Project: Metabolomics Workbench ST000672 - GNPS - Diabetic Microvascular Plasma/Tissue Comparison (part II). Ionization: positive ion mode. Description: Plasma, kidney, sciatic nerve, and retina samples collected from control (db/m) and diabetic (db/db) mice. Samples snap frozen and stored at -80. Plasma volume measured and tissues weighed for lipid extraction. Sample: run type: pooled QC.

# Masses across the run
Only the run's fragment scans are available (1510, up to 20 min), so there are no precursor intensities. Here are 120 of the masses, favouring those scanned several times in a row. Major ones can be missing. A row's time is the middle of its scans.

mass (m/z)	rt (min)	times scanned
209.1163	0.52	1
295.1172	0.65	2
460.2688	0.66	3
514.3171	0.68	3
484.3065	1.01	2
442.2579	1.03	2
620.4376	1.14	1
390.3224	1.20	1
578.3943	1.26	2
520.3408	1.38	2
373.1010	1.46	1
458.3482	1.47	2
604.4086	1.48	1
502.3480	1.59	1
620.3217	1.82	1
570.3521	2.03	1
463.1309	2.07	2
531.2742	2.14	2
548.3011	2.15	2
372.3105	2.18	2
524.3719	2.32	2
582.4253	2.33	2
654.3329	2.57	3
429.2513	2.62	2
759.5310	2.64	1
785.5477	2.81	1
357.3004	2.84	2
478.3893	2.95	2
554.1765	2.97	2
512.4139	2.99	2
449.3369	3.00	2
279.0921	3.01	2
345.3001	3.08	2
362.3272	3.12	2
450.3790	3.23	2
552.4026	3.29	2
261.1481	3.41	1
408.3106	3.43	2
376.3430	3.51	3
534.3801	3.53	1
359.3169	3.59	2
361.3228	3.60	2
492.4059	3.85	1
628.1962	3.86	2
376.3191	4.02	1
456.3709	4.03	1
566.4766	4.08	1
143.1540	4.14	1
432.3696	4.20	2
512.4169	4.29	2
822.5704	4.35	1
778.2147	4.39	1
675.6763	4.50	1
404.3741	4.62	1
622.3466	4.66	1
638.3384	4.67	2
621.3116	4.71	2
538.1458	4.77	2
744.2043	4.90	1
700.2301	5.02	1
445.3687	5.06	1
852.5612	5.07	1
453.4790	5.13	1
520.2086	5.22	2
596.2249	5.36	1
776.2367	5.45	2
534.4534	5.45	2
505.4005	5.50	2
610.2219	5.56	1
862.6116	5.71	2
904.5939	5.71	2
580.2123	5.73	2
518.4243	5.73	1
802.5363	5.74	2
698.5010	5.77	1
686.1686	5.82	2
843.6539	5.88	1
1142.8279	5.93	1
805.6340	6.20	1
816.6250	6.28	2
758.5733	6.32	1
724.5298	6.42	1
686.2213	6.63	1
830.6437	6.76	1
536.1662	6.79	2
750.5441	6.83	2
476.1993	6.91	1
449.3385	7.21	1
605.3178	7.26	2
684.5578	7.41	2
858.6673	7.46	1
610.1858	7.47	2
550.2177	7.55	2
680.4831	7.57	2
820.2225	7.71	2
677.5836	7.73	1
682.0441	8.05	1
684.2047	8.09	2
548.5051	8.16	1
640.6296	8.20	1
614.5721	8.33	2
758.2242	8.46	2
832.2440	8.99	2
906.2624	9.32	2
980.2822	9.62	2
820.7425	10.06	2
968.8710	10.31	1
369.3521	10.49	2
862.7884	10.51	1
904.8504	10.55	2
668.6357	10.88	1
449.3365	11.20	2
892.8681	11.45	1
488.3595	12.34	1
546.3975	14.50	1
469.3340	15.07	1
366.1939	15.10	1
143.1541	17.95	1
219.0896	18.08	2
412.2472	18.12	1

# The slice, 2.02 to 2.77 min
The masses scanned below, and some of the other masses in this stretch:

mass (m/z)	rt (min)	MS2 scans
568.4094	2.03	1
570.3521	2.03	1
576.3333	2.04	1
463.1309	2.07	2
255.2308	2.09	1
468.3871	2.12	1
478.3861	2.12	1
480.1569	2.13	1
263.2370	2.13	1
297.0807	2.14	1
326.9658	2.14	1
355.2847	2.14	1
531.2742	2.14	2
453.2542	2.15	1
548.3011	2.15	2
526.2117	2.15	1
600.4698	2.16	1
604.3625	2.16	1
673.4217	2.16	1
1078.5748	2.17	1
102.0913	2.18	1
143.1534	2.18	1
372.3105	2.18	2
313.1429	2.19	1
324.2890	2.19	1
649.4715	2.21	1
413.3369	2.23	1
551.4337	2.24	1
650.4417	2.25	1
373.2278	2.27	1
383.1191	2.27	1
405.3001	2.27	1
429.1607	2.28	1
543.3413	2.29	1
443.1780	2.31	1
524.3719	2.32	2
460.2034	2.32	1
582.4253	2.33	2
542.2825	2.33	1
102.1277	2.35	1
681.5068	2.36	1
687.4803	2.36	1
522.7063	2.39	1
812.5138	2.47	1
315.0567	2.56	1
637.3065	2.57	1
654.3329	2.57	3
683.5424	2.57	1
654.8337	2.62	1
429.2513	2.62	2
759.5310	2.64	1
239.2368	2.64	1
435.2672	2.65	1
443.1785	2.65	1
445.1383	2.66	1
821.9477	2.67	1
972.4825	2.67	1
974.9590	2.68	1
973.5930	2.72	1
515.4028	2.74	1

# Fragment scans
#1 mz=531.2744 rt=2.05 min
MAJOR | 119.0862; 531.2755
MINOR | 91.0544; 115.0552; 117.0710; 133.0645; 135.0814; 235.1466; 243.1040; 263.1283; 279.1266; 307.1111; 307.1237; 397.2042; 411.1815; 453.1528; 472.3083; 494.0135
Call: Best ion formula, uncertain: C33H39O6+. This ion alone may not settle the call.
Peaks: 531.2755 C33H39O6+ precursor | 411.1815 C24H27O6+ (loss of C9H12) | 397.2042 C24H29O5+ (loss of C9H10O) | 263.1283 C15H19O4+ | 243.1040 C15H15O3+ | 133.0645 C9H9O+ | 119.0862 C9H11+ | 117.0710 C9H9+

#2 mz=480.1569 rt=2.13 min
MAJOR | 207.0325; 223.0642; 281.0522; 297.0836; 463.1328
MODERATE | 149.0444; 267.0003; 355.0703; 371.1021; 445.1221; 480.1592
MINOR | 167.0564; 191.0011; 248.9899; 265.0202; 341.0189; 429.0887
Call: Mass differences fit NH3 to 463.1328, H2O + NH3 to 445.1221.

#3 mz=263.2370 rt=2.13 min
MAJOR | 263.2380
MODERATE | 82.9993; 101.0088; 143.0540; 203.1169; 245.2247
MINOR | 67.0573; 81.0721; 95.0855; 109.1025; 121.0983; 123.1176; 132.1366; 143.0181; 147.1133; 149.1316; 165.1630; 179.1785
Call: Best ion formula, uncertain: C18H31O+. This ion alone may not settle the call.

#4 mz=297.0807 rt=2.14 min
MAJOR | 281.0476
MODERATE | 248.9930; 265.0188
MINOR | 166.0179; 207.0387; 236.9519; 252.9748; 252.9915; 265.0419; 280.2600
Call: Reads as siloxane background ion.

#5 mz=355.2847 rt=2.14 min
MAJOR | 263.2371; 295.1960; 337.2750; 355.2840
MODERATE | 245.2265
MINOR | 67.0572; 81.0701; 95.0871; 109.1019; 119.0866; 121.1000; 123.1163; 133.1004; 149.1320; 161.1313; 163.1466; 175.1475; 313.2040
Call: The ion is C21H39O4+. This ion alone may not settle the call.
Peaks: 355.2840 C21H39O4+ precursor | 337.2750 C21H37O3+ (loss of H2O) | 263.2371 C18H31O+ (loss of C3H8O3) | 245.2265 C18H29+ | 109.1019 C8H13+ | 81.0701 C6H9+

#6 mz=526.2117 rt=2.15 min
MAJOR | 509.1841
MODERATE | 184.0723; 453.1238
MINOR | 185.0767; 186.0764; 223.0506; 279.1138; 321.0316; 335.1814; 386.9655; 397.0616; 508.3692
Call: Mass differences fit NH3 to 509.1841.

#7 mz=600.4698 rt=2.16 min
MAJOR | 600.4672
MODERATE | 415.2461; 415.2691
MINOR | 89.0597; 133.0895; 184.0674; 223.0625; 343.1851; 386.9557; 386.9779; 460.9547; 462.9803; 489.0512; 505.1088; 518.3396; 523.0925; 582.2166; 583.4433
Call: Best ion formula, uncertain: C30H66NO10+.

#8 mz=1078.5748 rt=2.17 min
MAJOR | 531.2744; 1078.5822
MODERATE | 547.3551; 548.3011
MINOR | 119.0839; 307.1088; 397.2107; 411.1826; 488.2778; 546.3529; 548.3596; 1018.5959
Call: Best ion formula, uncertain: C66H80NO12+. This ion alone may not settle the call. Some main peaks are unassigned, so the spectrum may be mixed.

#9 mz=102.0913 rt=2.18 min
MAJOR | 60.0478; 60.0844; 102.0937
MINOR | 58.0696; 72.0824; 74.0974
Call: Best ion formula, uncertain: C5H12NO+.

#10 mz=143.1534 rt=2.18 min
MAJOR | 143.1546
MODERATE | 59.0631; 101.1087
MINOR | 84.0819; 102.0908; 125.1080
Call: Ion C8H19N2+, likely [M+H]+ of C8H18N2; structure open. Likely class: Organonitrogen compounds.
Ranked candidates for C8H18N2 [M+H]+: N,N'-di(propan-2-yl)ethene-1,2-diamine, CC(C)NC=CNC(C)C: 0.06 | N,N'-di(propan-2-yl)ethanimidamide, CC(=NC(C)C)NC(C)C: 0.06 | something else: 0.88
Peaks: 143.1546 C8H19N2+ precursor | 101.1087 C5H13N2+ (loss of C3H6) | 84.0819 C5H10N+ (loss of C3H9N)

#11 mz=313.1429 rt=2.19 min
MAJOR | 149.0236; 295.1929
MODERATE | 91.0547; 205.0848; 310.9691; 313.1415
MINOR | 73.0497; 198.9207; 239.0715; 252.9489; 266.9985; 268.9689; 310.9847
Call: Best ion formula, uncertain: C19H21O4+. A better scan would help confirm this.

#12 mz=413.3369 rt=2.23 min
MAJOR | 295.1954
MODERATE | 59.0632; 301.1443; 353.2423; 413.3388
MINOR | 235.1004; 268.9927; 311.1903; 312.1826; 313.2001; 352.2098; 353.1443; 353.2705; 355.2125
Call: Best ion formula, uncertain: C23H45N2O4+. This ion alone may not settle the call.

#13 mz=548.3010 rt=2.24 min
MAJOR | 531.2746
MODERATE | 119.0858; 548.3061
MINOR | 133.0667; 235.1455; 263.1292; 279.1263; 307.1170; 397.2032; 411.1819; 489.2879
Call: Ion C33H42NO6+, likely [M+NH4]+ of C33H38O6; structure open.
Peaks: 548.3061 C33H42NO6+ precursor | 531.2746 C33H39O6+ (loss of NH3) | 411.1819 C24H27O6+ (loss of C9H15N) | 397.2032 C24H29O5+ (loss of C9H13NO) | 263.1292 C15H19O4+ | 119.0858 C9H11+

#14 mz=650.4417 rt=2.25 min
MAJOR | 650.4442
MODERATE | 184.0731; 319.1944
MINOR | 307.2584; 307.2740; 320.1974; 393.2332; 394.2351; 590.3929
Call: Ion C33H65NO9P+, likely [M+H]+ of C33H64NO9P; structure open. Likely class: Glycerophospholipids.
Peaks: 650.4442 C33H65NO9P+ precursor | 394.2351 C18H37NO6P+ | 184.0731 C5H15NO4P+

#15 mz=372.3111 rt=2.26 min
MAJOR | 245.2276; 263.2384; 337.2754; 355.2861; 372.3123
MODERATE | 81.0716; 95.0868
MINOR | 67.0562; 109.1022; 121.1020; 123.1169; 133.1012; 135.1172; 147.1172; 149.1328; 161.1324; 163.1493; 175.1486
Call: Level 3: C21H38O4 | [M+NH4]+ | MG 18:2 or isomer. Compound class: monoacylglycerol.
Peaks: 372.3123 C21H42NO4+ precursor | 337.2754 C21H37O3+ (loss of H2O + NH3) | 263.2384 C18H31O+ | 245.2276 C18H29+ | 175.1486 C13H19+ | 163.1493 C12H19+ | 161.1324 C12H17+ | 149.1328 C11H17+ | 147.1172 C11H15+ | 135.1172 C10H15+ | 133.1012 C10H13+ | 123.1169 C9H15+ | 121.1020 C9H13+ | 109.1022 C8H13+ | 95.0868 C7H11+

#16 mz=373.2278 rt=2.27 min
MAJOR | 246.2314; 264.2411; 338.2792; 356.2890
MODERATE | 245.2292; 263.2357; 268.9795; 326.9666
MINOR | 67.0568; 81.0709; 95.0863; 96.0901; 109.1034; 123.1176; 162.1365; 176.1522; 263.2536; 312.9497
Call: Low-mass fragments fit 123.1176 C9H15+, 95.0863 C7H11+, 81.0709 C6H9+.

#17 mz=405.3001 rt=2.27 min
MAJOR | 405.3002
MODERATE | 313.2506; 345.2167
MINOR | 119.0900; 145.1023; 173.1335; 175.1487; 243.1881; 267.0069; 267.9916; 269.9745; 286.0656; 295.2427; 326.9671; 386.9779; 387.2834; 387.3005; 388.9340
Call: Best ion formula, uncertain: C25H41O4+.

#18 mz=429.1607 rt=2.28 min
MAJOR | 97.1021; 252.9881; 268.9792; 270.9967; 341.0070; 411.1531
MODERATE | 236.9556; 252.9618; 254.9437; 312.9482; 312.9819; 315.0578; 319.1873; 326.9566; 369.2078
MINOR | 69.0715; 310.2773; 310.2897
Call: Mass differences fit H2O to 411.1531. Low-mass fragments fit 97.1021 C7H13+.

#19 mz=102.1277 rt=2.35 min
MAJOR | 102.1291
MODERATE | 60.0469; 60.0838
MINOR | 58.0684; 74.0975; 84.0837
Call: Best ion formula, uncertain: C6H16N+.

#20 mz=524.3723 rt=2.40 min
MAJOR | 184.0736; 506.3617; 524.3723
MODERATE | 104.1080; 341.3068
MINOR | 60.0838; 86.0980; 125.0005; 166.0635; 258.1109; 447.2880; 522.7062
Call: [M+H]+ of LPC 18:0, C26H54NO7P (rule-based lipid annotation).
Peaks: 524.3723 C26H55NO7P+ precursor | 506.3617 C26H53NO6P+ (loss of H2O) | 447.2880 C23H44O6P+ | 341.3068 C21H41O3+ (loss of C5H14NO4P) | 258.1109 C8H21NO6P+ | 184.0736 C5H15NO4P+ | 166.0635 C5H13NO3P+ | 125.0005 C2H6O4P+ | 104.1080 C5H14NO+

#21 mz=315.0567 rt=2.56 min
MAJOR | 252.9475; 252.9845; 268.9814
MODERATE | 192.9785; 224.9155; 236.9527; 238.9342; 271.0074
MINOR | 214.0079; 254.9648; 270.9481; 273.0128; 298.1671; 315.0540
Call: Reads as inorganic or metal-containing ion.

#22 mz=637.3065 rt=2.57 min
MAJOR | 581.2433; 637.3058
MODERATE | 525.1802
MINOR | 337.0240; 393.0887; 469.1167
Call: Best ion formula, uncertain: C33H51O8P2+. This ion alone may not settle the call.
Peaks: 637.3058 C33H51O8P2+ precursor | 581.2433 C29H43O8P2+ (loss of C4H8) | 525.1802 C25H35O8P2+ (loss of C8H16) | 469.1167 C21H27O8P2+ (loss of C12H24) | 393.0887 C15H23O8P2+

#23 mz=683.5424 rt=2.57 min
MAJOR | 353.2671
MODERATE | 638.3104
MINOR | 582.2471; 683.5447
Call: Best ion formula, uncertain: C38H76NaO8+.
Peaks: 683.5447 C38H76NaO8+ precursor | 353.2671 C19H38NaO4+

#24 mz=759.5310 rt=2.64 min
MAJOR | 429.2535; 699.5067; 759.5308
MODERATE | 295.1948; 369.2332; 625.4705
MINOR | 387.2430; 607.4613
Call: Candidate ion formulas, none certain: C40H76N2O9P+ 0.10.

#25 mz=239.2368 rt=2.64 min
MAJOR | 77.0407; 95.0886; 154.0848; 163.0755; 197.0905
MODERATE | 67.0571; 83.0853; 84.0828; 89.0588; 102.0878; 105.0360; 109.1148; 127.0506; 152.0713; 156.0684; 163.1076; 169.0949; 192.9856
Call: Low-mass fragments fit 83.0853 C6H11+.

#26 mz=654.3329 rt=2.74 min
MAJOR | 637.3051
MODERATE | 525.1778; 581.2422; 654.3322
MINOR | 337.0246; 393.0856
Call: [M+NH4]+ of C33H50O8P2; best candidate, uncertain: CC(C)(C)c1ccc(OP2(=O)OCC3(CO2)COP(=O)(Oc2ccc(C(C)(C)C)cc2C(C)(C)C)OC3)c(C(C)(C)C)c1.
Ranked candidates for C33H50O8P2 [M+NH4]+: CC(C)(C)c1ccc(OP2(=O)OCC3(CO2)COP(=O)(Oc2ccc(C(C)(C)C)cc2C(C)(C)C)OC3)c(C(C)(C)C)c1: 0.63 | something else: 0.37
Peaks: 654.3322 C33H54NO8P2+ precursor | 637.3051 C33H51O8P2+ (loss of NH3) | 581.2422 C29H43O8P2+ (loss of C4H11N)

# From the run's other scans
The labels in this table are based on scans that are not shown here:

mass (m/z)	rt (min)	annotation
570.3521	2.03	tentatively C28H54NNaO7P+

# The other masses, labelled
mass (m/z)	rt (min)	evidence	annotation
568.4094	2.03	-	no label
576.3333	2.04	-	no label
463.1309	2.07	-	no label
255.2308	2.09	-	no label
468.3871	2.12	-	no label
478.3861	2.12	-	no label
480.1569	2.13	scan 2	no label
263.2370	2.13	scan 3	tentatively C18H31O+
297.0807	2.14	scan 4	probably a siloxane background ion
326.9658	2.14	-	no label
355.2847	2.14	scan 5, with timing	probably [M+H]+ of the molecule that gives 372.3105 (tentatively MG 18:2 or an isomer)
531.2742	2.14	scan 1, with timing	probably [M+H]+ of the molecule that gives 548.3011 (C33H38O6)
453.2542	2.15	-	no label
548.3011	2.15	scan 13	probably C33H38O6 [M+NH4]+
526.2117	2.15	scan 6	no label
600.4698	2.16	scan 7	tentatively C30H66NO10+
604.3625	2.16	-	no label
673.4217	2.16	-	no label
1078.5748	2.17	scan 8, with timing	probably [2M+NH4]+ of the molecule that gives 548.3011 (C33H38O6)
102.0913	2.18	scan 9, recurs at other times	tentatively C5H12NO+ (perhaps background, or a peak's tail)
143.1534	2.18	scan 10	probably C8H18N2 [M+H]+
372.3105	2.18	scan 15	tentatively MG 18:2 or an isomer, C21H38O4 [M+NH4]+
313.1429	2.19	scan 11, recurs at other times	tentatively C19H21O4+ (perhaps background, or a peak's tail)
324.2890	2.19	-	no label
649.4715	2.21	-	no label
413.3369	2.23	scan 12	tentatively C23H45N2O4+
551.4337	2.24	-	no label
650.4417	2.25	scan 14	probably C33H64NO9P [M+H]+
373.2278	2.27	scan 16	no label
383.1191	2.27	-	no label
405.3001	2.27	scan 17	tentatively C25H41O4+
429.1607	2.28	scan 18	no label
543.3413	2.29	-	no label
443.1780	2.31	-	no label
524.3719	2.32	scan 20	LPC 18:0, C26H54NO7P [M+H]+
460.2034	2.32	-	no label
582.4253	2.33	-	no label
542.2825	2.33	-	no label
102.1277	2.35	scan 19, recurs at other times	tentatively C6H16N+ (perhaps background, or a peak's tail)
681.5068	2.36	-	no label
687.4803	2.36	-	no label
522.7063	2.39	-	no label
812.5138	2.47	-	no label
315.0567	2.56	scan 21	probably an inorganic or metal-containing ion
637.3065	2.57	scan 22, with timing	probably [M+H]+ of the molecule that gives 654.3329 (C33H50O8P2), usually a lab contaminant
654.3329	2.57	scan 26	tentatively CC(C)(C)c1ccc(OP2(=O)OCC3(CO2)COP(=O)(Oc2ccc(C(C)(C)C)cc2C(C)(C)C)OC3)c(C(C)(C)C)c1, C33H50O8P2 [M+NH4]+, usually a lab contaminant
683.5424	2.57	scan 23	tentatively C38H76NaO8+
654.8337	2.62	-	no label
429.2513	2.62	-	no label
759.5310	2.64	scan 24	no label
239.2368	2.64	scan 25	no label
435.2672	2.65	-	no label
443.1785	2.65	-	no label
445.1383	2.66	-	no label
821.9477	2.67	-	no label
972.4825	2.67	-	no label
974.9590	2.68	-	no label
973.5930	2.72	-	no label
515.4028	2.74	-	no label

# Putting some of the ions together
- At 2.15 min, 3 masses probably come from one molecule, C33H38O6: 548.3011 [M+NH4]+, 531.2742 [M+H]+ and 1078.5748 [2M+NH4]+.
- At 2.18 min, 2 masses probably come from one molecule, tentatively MG 18:2 or an isomer (C21H38O4): 372.3105 [M+NH4]+ and 355.2847 [M+H]+.
- At 2.57 min, 2 masses probably come from one molecule, tentatively CC(C)(C)c1ccc(OP2(=O)OCC3(CO2)COP(=O)(Oc2ccc(C(C)(C)C)cc2C(C)(C)C)OC3)c(C(C)(C)C)c1 (C33H50O8P2), usually a lab contaminant: 654.3329 [M+NH4]+ and 637.3065 [M+H]+.